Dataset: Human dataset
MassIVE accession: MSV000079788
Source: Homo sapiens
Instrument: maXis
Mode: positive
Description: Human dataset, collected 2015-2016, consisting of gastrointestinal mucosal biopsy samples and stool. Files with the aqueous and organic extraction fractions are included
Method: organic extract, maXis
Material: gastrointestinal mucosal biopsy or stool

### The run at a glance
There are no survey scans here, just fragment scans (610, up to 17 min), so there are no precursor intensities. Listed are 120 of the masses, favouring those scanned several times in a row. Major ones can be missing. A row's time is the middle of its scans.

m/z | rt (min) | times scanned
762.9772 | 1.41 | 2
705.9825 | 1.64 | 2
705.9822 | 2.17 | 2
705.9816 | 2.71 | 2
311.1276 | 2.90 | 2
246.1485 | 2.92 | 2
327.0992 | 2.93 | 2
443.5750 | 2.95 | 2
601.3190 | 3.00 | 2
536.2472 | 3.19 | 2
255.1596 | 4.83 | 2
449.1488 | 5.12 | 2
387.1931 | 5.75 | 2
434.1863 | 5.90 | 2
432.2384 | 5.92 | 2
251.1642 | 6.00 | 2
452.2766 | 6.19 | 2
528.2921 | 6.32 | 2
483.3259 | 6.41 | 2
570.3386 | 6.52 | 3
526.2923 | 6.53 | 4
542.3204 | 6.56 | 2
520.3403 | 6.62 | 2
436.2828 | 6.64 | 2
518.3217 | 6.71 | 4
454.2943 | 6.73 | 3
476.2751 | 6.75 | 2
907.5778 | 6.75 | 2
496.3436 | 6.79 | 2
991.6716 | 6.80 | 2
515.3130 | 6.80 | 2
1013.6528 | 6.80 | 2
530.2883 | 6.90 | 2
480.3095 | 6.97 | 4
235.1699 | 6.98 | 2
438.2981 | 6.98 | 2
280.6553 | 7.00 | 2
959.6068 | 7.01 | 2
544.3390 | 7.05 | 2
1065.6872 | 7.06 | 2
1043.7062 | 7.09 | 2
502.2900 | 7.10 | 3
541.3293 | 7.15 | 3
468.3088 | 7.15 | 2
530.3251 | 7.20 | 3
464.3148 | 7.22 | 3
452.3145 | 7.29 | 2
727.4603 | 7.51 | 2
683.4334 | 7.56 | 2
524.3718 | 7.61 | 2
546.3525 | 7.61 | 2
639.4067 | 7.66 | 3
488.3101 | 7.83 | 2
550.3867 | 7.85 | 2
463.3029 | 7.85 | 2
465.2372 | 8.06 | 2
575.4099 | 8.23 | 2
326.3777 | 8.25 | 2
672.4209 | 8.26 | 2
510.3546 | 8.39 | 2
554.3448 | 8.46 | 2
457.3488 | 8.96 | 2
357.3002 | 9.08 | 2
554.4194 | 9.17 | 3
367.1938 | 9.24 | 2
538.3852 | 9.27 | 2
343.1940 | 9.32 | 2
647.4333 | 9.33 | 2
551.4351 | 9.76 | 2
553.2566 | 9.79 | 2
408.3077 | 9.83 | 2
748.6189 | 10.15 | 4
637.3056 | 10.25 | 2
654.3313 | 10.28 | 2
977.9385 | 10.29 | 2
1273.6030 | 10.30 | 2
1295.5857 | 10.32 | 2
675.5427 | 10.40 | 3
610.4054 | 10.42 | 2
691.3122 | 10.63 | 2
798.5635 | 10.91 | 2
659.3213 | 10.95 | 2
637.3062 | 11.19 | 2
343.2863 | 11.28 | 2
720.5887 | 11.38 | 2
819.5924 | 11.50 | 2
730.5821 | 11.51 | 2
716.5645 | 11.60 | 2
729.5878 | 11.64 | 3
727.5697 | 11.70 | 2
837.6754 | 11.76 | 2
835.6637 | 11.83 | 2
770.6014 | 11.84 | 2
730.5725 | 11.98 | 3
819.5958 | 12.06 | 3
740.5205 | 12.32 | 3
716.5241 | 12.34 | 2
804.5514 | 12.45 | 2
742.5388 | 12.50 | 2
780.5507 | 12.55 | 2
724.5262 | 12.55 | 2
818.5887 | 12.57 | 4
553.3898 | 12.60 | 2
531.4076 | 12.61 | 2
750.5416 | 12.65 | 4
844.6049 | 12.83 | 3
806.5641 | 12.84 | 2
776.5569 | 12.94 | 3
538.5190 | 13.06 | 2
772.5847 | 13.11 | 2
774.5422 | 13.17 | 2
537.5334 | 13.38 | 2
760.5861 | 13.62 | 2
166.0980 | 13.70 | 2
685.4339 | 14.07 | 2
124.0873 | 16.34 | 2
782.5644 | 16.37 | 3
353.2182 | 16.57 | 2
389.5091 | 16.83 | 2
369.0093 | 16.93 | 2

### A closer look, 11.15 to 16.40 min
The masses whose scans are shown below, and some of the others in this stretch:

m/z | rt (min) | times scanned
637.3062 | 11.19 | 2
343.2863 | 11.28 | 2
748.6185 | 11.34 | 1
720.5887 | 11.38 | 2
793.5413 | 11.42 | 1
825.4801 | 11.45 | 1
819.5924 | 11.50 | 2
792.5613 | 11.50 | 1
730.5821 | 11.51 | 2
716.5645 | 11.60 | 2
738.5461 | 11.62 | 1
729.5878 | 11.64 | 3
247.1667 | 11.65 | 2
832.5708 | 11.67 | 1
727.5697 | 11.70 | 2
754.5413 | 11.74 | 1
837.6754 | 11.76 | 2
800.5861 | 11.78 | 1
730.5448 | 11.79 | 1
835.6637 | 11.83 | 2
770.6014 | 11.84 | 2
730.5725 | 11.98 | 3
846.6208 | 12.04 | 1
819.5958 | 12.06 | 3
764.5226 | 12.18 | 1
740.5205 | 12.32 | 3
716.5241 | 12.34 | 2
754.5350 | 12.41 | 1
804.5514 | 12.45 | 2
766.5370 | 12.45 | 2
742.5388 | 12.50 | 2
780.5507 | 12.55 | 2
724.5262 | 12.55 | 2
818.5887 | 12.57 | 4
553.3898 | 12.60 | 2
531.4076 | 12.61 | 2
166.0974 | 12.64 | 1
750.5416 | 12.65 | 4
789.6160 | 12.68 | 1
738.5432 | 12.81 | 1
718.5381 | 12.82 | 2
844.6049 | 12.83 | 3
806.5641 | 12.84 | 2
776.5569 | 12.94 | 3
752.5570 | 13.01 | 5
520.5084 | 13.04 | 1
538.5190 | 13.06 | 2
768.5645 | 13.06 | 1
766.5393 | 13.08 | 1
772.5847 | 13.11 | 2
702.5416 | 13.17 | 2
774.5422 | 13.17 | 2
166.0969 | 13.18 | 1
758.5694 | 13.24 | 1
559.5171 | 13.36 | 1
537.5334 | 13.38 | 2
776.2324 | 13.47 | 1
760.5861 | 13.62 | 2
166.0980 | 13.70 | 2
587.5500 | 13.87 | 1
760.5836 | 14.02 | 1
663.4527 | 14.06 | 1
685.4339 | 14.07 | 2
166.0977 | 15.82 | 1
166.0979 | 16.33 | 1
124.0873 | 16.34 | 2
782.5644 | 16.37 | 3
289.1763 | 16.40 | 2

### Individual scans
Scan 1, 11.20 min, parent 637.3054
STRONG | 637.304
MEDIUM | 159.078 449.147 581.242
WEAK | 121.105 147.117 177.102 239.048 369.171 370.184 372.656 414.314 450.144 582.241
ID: Neutral losses: C4H8 to 581.242. Fragments with one fitting formula: 147.117 C11H15+.

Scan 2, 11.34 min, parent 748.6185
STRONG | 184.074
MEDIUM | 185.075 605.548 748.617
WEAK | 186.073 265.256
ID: Lipid: PC O-34:0 (C42H86NO7P, [M+H]+). Only the total of carbons and double bonds is known.
Peak assignments: 605.548 = C39H73O4+; 748.617 = C42H87NO7P+ precursor

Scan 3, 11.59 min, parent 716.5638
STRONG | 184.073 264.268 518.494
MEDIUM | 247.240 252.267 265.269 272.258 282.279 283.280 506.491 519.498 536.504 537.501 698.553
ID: Neutral losses: C6H12O6 to 536.504. Tentative formulas, best first: C40H78NO9+ 0.80; C47H74NO4+ 0.09. The first would be C40H77NO9 as [M+H]+. Under C40H78NO9+: fragments: 698.553 C40H76NO8+, 537.501 C38H65O+, 536.504 C34H66NO3+, 518.494 C34H64NO2+, 506.491 C33H64NO2+, 282.279 C18H36NO+, 272.258 C16H34NO2+, 264.268 C18H34N+, 252.267 C17H34N+, 247.240 C18H31+. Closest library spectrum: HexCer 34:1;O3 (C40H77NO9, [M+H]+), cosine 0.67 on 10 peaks; too weak to name it. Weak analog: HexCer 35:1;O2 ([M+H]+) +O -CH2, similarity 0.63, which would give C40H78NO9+.

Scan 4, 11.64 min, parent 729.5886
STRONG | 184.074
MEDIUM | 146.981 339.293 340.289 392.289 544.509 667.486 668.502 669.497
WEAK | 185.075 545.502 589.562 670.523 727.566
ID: Probably SM 36:2;O2, C41H81N2O6P, as [M+H]+. Estimated probability 0.76.
Peak assignments: 392.289 = C20H43NO4P+; 544.509 = C36H66NO2+

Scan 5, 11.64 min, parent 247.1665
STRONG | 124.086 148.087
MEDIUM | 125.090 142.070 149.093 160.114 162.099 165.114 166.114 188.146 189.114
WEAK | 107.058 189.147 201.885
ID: Tentative composition C12H19N6+. This spectrum alone may not be enough to confirm it. Estimated probability 0.77.
Peak assignments: 124.086 = C6H10N3+; 148.087 = C8H10N3+ (loss of C4H9N3); 165.114 = C8H13N4+ (loss of C4H6N2); 189.114 = C10H13N4+ (loss of C2H6N2)

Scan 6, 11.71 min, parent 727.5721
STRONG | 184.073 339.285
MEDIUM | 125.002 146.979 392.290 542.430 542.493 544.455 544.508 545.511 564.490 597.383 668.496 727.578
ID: C41H80N2O6P+; most likely C41H79N2O6P as [M+H]+. No structure assigned. Estimated probability 0.76.
Peak assignments: 392.290 = C20H43NO4P+; 542.430 = C31H61NO4P+; 542.493 = C36H64NO2+; 544.508 = C36H66NO2+; 668.496 = C38H71NO6P+ (loss of C3H9N); 727.578 = C41H80N2O6P+ precursor

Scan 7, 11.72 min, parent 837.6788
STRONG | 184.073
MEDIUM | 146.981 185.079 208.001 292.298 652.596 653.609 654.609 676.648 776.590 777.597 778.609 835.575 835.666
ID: Tentative composition C47H95N2NaO6P+. This ion alone may not settle the call. Estimated probability 0.76.
Peak assignments: 778.609 = C44H86NNaO6P+ (loss of C3H9N)

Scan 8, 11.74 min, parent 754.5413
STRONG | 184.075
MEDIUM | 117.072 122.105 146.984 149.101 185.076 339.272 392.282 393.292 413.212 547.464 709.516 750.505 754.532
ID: Tentative composition C42H77NO8P+. Estimated probability 0.50. Class: Glycerophospholipids.
Peak assignments: 146.984 = C4H4O4P+; 709.516 = C41H74O7P+ (loss of CH3NO); 754.532 = C42H77NO8P+ precursor

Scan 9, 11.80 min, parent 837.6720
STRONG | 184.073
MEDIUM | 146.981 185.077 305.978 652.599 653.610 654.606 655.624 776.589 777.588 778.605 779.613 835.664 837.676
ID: Tentative composition C47H95N2NaO6P+. This ion alone may not settle the call. Estimated probability 0.66.
Peak assignments: 146.981 = C2H5NaO4P+; 778.605 = C44H86NNaO6P+ (loss of C3H9N); 837.676 = C47H95N2NaO6P+ precursor

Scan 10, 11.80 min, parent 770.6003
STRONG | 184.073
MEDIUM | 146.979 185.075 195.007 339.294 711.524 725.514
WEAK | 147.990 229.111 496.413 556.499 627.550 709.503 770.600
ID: Tentatively the lipid PC O-36:3 (C44H84NO7P, [M+H]+). Estimated probability 0.61.
Peak assignments: 496.413 = C26H59NO5P+; 770.600 = C44H85NO7P+ precursor

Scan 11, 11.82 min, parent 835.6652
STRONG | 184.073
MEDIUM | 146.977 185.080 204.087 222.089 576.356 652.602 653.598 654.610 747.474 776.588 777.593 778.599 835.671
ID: Tentative composition C49H92N2O6P+. Estimated probability 0.66. Class: Sphingolipids.
Peak assignments: 652.602 = C44H78NO2+; 776.588 = C46H83NO6P+ (loss of C3H9N); 835.671 = C49H92N2O6P+ precursor

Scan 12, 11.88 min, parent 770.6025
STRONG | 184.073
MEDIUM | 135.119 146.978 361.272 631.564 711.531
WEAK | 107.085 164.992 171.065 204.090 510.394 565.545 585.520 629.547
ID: C44H85NO7P+; most likely C44H84NO7P as [M+H]+. No structure assigned. Estimated probability 0.76. Class: Glycerophospholipids.
Peak assignments: 107.085 = C8H11+; 171.065 = C8H11O4+; 361.272 = C23H37O3+; 510.394 = C26H57NO6P+; 585.520 = C39H69O3+; 629.547 = C41H73O4+; 631.564 = C41H75O4+; 711.531 = C41H76O7P+ (loss of C3H9N)

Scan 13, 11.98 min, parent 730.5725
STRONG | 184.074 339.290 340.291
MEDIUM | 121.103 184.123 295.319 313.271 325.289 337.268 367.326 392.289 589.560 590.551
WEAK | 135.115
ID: Ion formula C41H81NO7P+; adduct and structure open. Estimated probability 0.98. Class: Glycerophospholipids.
Peak assignments: 135.115 = C10H15+; 313.271 = C19H37O3+; 325.289 = C24H37+; 339.290 = C21H39O3+; 392.289 = C20H43NO4P+; 590.551 = C38H72NO3+

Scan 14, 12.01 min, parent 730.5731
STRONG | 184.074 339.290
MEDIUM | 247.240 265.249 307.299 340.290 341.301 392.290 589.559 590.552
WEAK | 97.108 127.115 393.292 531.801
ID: Ion formula C41H81NO7P+; adduct and structure open. Estimated probability 0.99. Class: Glycerophospholipids.
Peak assignments: 247.240 = C18H31+; 307.299 = C21H39O+; 339.290 = C21H39O3+; 341.301 = C21H41O3+; 392.290 = C20H43NO4P+; 590.552 = C38H72NO3+

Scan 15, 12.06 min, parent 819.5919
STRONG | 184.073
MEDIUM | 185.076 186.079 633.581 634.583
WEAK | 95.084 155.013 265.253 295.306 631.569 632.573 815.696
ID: Probably PS 38:1, C44H84NO10P, as [M+H]+. The selected precursor is its M+1 isotope peak. Estimated probability 0.75.

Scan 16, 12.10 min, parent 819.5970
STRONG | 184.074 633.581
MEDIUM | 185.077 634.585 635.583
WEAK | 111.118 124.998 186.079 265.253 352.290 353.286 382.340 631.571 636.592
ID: Tentatively the lipid PS 38:1 (C44H84NO10P, [M+H]+). The selected precursor is its M+1 isotope peak. Estimated probability 0.59.

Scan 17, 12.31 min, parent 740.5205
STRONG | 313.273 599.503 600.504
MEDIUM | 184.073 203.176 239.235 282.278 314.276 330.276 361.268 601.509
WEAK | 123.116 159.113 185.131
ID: Ion formula C41H75NO8P+; adduct and structure open. Estimated probability 1.00. Class: Glycerophospholipids.
Peak assignments: 123.116 = C9H15+; 185.131 = C14H17+; 239.235 = C16H31O+; 282.278 = C18H36NO+; 313.273 = C19H37O3+; 330.276 = C22H36NO+; 599.503 = C39H67O4+

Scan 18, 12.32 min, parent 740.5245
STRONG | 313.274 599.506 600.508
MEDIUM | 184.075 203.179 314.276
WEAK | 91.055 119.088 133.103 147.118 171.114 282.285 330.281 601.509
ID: Ion formula C41H75NO8P+; adduct and structure open. Estimated probability 1.00. Class: Glycerophospholipids.
Peak assignments: 91.055 = C7H7+; 203.179 = C15H23+; 313.274 = C19H37O3+; 599.506 = C39H67O4+

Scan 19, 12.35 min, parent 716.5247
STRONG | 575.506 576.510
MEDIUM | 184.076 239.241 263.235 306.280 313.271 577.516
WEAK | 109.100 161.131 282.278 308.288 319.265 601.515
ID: Ion formula C39H75NO8P+; adduct and structure open. Estimated probability 1.00. Class: Glycerophospholipids.
Peak assignments: 109.100 = C8H13+; 161.131 = C12H17+; 263.235 = C18H31O+; 282.278 = C18H36NO+; 306.280 = C20H36NO+; 313.271 = C19H37O3+; 319.265 = C21H35O2+; 575.506 = C37H67O4+

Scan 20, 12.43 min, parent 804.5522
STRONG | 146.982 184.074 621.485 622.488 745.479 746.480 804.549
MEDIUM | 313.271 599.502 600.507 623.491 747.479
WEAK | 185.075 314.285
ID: Ion formula C44H80NNaO8P+; adduct and structure open. Estimated probability 0.98. Class: Glycerophospholipids.
Peak assignments: 146.982 = C2H5NaO4P+; 313.271 = C19H37O3+; 314.285 = C22H36N+; 745.479 = C41H71NaO8P+ (loss of C3H9N); 804.549 = C44H80NNaO8P+ precursor

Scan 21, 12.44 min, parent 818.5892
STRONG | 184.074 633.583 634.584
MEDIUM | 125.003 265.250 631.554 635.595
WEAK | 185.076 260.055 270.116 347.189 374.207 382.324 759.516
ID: Fragments are those of a phosphatidylserine. Mass fits PS 38:1, C44H84NO10P, as [M+H]+. Only the total of carbons and double bonds is known.
Peak assignments: 260.055 = C13H10NO5+; 265.250 = C18H33O+; 374.207 = C18H33NO5P+; 633.583 = C41H77O4+; 635.595 = C41H79O4+; 759.516 = C41H76O10P+ (loss of C3H9N)

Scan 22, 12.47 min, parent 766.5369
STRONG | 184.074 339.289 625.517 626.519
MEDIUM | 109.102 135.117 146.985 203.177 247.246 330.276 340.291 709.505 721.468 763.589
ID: Ion formula C43H77NO8P+; adduct and structure open. Estimated probability 0.99. Class: Glycerophospholipids.
Peak assignments: 109.102 = C8H13+; 135.117 = C10H15+; 146.985 = C4H4O4P+; 339.289 = C21H39O3+; 625.517 = C41H69O4+

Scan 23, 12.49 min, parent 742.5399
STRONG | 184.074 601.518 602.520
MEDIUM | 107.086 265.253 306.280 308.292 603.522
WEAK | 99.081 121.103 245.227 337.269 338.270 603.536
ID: Ion formula C41H77NO8P+; adduct and structure open. Estimated probability 0.98.
Peak assignments: 99.081 = C6H11O+; 107.086 = C8H11+; 245.227 = C18H29+; 265.253 = C18H33O+; 306.280 = C20H36NO+; 308.292 = C20H38NO+; 338.270 = C20H36NO3+; 601.518 = C39H69O4+; 603.536 = C39H71O4+

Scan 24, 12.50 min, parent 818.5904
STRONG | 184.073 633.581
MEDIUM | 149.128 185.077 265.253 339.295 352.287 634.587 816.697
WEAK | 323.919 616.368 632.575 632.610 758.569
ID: C44H85NO10P+; most likely C44H84NO10P as [M+H]+. No structure assigned. Estimated probability 0.91. Class: Glycerophospholipids.
Peak assignments: 265.253 = C18H33O+; 632.575 = C37H79NO4P+; 633.581 = C41H77O4+; 634.587 = C37H81NO4P+; 758.569 = C42H81NO8P+ (loss of C2H4O2)

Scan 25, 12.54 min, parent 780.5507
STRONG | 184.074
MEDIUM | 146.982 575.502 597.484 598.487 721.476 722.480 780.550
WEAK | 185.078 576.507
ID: Tentative composition C42H80NNaO8P+. Estimated probability 0.62. Class: Glycerophospholipids.
Peak assignments: 146.982 = C2H5NaO4P+; 721.476 = C39H71NaO8P+ (loss of C3H9N); 780.550 = C42H80NNaO8P+ precursor

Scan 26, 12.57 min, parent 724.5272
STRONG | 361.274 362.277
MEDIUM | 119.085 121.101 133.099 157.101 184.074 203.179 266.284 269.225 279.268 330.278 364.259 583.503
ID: Ion formula C41H75NO7P+; adduct and structure open. Estimated probability 1.00. Class: Glycerophospholipids.
Peak assignments: 119.085 = C9H11+; 121.101 = C9H13+; 157.101 = C12H13+; 203.179 = C15H23+; 266.284 = C18H36N+; 269.225 = C20H29+; 279.268 = C19H35O+; 330.278 = C22H36NO+; 361.274 = C23H37O3+; 583.503 = C39H67O3+

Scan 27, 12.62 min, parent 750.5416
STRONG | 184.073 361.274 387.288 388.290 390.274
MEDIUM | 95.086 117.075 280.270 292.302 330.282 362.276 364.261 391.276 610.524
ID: Ion formula C43H77NO7P+; adduct and structure open. Estimated probability 1.00. Class: Glycerophospholipids.
Peak assignments: 95.086 = C7H11+; 361.274 = C23H37O3+; 387.288 = C25H39O3+; 390.274 = C20H41NO4P+

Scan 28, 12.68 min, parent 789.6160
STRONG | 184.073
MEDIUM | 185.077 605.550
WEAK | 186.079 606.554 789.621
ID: Tentatively the lipid PC 36:1 (C44H86NO8P, [M+H]+). The selected precursor is its M+1 isotope peak. Estimated probability 0.63.

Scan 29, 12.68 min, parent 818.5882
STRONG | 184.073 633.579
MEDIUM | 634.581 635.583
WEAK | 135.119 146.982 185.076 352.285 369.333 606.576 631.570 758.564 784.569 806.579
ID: C44H85NO10P+; most likely C44H84NO10P as [M+H]+. No structure assigned. Estimated probability 0.94. Class: Glycerophospholipids.
Peak assignments: 146.982 = C4H4O4P+; 352.285 = C21H38NO3+; 369.333 = C23H45O3+; 633.579 = C41H77O4+

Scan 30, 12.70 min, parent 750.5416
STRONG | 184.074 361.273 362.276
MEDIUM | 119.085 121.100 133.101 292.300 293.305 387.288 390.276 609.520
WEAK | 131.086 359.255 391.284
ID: Ion formula C43H77NO7P+; adduct and structure open. Estimated probability 1.00. Class: Glycerophospholipids.
Peak assignments: 119.085 = C9H11+; 121.100 = C9H13+; 131.086 = C10H11+; 133.101 = C10H13+; 292.300 = C20H38N+; 359.255 = C23H35O3+; 361.273 = C23H37O3+; 387.288 = C25H39O3+; 391.284 = C24H39O4+

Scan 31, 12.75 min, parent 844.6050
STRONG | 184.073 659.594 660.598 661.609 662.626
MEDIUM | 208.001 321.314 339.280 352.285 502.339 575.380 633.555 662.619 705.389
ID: phosphatidylserine; PS 40:2; C46H86NO10P; [M+H]+. Sum composition; the individual chains are not resolved.
Peak assignments: 321.314 = C22H41O+; 352.285 = C21H38NO3+; 659.594 = C43H79O4+; 660.598 = C39H83NO4P+; 661.609 = C43H81O4+

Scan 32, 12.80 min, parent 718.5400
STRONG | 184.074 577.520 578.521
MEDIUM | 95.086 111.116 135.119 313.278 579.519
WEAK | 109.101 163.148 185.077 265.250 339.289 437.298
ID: Ion formula C39H77NO8P+; adduct and structure open. Estimated probability 1.00. Class: Glycerophospholipids.
Peak assignments: 95.086 = C7H11+; 109.101 = C8H13+; 111.116 = C8H15+; 163.148 = C12H19+; 265.250 = C18H33O+; 339.289 = C21H39O3+; 577.520 = C37H69O4+; 578.521 = C33H73NO4P+

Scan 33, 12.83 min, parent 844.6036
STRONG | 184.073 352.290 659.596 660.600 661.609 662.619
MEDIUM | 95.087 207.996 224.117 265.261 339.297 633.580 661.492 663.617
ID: [M+H]+ of PS 40:2, C46H86NO10P (rule-based lipid annotation).
Peak assignments: 95.087 = C7H11+; 633.580 = C41H77O4+; 659.596 = C43H79O4+; 660.600 = C39H83NO4P+; 661.609 = C43H81O4+

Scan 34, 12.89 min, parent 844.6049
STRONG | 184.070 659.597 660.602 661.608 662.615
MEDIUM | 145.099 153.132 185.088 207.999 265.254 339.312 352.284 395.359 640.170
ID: Fragments are those of a phosphatidylserine. Mass fits PS 40:2, C46H86NO10P, as [M+H]+.
Peak assignments: 207.999 = C5H7NO6P+; 265.254 = C18H33O+; 352.284 = C21H38NO3+; 659.597 = C43H79O4+

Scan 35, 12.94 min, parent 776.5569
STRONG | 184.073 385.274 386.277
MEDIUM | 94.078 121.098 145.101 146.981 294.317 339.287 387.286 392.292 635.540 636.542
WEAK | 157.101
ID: Ion formula C45H79NO7P+; adduct and structure open. Estimated probability 0.99. Class: Glycerophospholipids.
Peak assignments: 145.101 = C11H13+; 157.101 = C12H13+; 339.287 = C21H39O3+; 385.274 = C25H37O3+; 387.286 = C25H39O3+; 635.540 = C43H71O3+; 636.542 = C39H75NO3P+

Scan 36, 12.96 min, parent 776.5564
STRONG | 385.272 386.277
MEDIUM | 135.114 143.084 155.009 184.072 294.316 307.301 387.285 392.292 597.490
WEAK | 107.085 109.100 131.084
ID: Ion formula C45H79NO7P+; adduct and structure open. Estimated probability 1.00. Class: Glycerophospholipids.
Peak assignments: 107.085 = C8H11+; 109.100 = C8H13+; 131.084 = C10H11+; 143.084 = C11H11+; 155.009 = C3H8O5P+; 294.316 = C20H40N+; 307.301 = C21H39O+

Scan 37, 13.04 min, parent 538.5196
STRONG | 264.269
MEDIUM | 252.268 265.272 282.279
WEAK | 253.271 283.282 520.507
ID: Level 3: Cer 18:1;O2/16:0 | C34H67NO3 | [M+H]+. Double-bond positions are not determined.
Peak assignments: 252.268 = C17H34N+; 264.269 = C18H34N+; 282.279 = C18H36NO+; 520.507 = C34H66NO2+ (loss of H2O)

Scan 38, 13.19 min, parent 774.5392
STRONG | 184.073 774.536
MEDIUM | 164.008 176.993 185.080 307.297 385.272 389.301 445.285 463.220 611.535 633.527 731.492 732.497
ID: Ion formula C43H78NNaO7P+; adduct and structure open. Estimated probability 0.98. Class: Glycerophospholipids. This ion alone may not settle the call.
Peak assignments: 164.008 = C2H8NNaO4P+; 185.080 = C9H13O4+; 463.220 = C23H37NaO6P+; 731.492 = C41H73NaO7P+ (loss of C2H5N); 732.497 = C40H72NNaO7P+ (loss of C3H6); 774.536 = C43H78NNaO7P+ precursor

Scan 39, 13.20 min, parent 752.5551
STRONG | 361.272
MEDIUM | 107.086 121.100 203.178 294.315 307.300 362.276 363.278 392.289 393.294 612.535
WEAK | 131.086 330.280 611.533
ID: C43H79NO7P+; most likely C43H78NO7P as [M+H]+. No structure assigned. Estimated probability 0.95. Class: Glycerophospholipids.
Peak assignments: 107.086 = C8H11+; 121.100 = C9H13+; 131.086 = C10H11+; 203.178 = C15H23+; 294.315 = C20H40N+; 307.300 = C21H39O+; 330.280 = C22H36NO+; 361.272 = C23H37O3+; 392.289 = C20H43NO4P+; 612.535 = C40H70NO3+

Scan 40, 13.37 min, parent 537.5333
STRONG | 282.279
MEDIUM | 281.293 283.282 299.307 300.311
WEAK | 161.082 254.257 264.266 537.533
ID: C34H69N2O2+; most likely C34H68N2O2 as [M+H]+. No structure assigned. Estimated probability 0.95. Class: Fatty Acyls.
Possible structures for C34H68N2O2 [M+H]+ (probability): N-[2-(hexadecanoylamino)ethyl]hexadecanamide, CCCCCCCCCCCCCCCC(=O)NCCNC(=O)CCCCCCCCCCCCCCC, p=0.38; something else, p=0.62
Peak assignments: 264.266 = C18H34N+; 281.293 = C18H37N2+; 282.279 = C18H36NO+; 299.307 = C18H39N2O+; 537.533 = C34H69N2O2+ precursor

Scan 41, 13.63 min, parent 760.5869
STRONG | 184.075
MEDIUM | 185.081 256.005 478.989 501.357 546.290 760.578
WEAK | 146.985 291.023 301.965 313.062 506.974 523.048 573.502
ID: Probably PC 34:1, C42H82NO8P, as [M+H]+. Estimated probability 0.76.
Peak assignments: 146.985 = C4H4O4P+; 573.502 = C34H70O4P+

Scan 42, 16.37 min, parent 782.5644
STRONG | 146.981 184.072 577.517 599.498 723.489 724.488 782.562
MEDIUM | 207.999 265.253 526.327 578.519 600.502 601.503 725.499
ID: C42H82NNaO8P+; most likely C42H82NO8P as [M+Na]+. No structure assigned. Estimated probability 0.93. Class: Glycerophospholipids.
Peak assignments: 146.981 = C2H5NaO4P+; 265.253 = C18H33O+; 526.327 = C26H50NNaO6P+; 723.489 = C39H73NaO8P+ (loss of C3H9N); 724.488 = C38H72NNaO8P+ (loss of C4H10); 782.562 = C42H82NNaO8P+ precursor

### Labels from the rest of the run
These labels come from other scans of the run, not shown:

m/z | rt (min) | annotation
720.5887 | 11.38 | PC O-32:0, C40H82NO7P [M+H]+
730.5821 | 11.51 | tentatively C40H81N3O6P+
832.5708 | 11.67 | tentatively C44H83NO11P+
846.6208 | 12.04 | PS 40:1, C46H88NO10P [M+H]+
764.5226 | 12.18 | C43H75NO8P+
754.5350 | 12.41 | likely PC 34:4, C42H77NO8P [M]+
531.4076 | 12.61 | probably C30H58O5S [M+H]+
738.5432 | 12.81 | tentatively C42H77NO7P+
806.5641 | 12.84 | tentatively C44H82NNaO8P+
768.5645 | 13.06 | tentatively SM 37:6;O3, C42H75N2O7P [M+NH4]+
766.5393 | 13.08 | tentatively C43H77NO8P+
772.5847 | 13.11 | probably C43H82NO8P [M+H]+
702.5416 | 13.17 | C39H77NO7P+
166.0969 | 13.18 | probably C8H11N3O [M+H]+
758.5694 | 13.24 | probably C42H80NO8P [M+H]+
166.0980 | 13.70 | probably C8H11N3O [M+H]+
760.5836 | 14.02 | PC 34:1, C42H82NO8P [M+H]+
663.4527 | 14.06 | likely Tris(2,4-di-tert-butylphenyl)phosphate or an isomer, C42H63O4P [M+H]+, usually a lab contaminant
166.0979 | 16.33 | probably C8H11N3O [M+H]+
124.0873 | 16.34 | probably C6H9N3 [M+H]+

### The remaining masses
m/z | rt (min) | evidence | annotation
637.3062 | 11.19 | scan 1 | no label
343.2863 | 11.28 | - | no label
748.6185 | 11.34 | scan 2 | PC O-34:0, C42H86NO7P [M+H]+
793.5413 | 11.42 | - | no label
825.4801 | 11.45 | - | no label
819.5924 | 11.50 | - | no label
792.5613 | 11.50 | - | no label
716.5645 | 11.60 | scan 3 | no label
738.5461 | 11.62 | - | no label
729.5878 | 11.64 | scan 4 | likely SM 36:2;O2, C41H81N2O6P [M+H]+
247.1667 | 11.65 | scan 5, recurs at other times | tentatively C12H19N6+ (perhaps background, or a peak's tail)
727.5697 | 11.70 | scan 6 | probably C41H79N2O6P [M+H]+
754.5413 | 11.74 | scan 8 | tentatively C42H77NO8P+
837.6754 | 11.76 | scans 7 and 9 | tentatively C47H95N2NaO6P+
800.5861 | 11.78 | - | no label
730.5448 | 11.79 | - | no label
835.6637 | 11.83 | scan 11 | tentatively C49H92N2O6P+
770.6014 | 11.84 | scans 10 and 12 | tentatively PC O-36:3, C44H84NO7P [M+H]+
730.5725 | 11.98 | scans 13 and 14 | C41H81NO7P+
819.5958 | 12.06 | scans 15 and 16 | perhaps an isotope peak of C44H85NO10P+
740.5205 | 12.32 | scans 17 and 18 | C41H75NO8P+
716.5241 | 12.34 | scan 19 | C39H75NO8P+
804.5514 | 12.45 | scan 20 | C44H80NNaO8P+
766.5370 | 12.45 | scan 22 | C43H77NO8P+
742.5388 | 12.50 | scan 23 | C41H77NO8P+
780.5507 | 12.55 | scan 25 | tentatively C42H80NNaO8P+
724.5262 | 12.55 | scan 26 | C41H75NO7P+
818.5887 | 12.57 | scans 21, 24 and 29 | PS 38:1, C44H84NO10P [M+H]+
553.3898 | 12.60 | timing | probably [M+Na]+ of the molecule that gives 531.4076 (C30H58O5S)
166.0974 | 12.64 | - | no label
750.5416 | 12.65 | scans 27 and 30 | C43H77NO7P+
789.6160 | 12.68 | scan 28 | perhaps an isotope peak of C44H87NO8P+
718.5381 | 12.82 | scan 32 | C39H77NO8P+
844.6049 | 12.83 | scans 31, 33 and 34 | PS 40:2, C46H86NO10P [M+H]+
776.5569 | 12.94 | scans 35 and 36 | C45H79NO7P+
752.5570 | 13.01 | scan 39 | probably C43H78NO7P [M+H]+
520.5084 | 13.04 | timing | probably [M+H-H2O]+ of the molecule that gives 538.5190 (Cer 18:1;O2/16:0)
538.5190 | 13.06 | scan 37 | Cer 18:1;O2/16:0, C34H67NO3 [M+H]+
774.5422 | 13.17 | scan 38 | probably C43H78NNaO7P+
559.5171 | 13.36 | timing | probably [M+Na]+ of the molecule that gives 537.5334 (C34H68N2O2)
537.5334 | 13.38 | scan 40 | probably C34H68N2O2 [M+H]+
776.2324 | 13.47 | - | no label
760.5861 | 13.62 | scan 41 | likely PC 34:1, C42H82NO8P [M+H]+
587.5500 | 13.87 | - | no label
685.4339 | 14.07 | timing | probably [M+Na]+ of the molecule that gives 663.4527 (likely Tris(2,4-di-tert-butylphenyl)phosphate or an isomer), usually a lab contaminant
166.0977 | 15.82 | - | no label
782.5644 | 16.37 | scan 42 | probably C42H82NO8P [M+Na]+
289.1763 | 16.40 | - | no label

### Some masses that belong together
- At 12.61 min, 2 masses probably come from one molecule, C30H58O5S: 531.4076 [M+H]+ and 553.3898 [M+Na]+.
- At 13.06 min, 2 masses probably come from one molecule, Cer 18:1;O2/16:0 (C34H67NO3): 538.5190 [M+H]+ and 520.5084 [M+H-H2O]+.
- At 13.38 min, 2 masses probably come from one molecule, C34H68N2O2: 537.5334 [M+H]+ and 559.5171 [M+Na]+.
- At 14.06 min, 2 masses probably come from one molecule, likely Tris(2,4-di-tert-butylphenyl)phosphate or an isomer (C42H63O4P), usually a lab contaminant: 663.4527 [M+H]+ and 685.4339 [M+Na]+.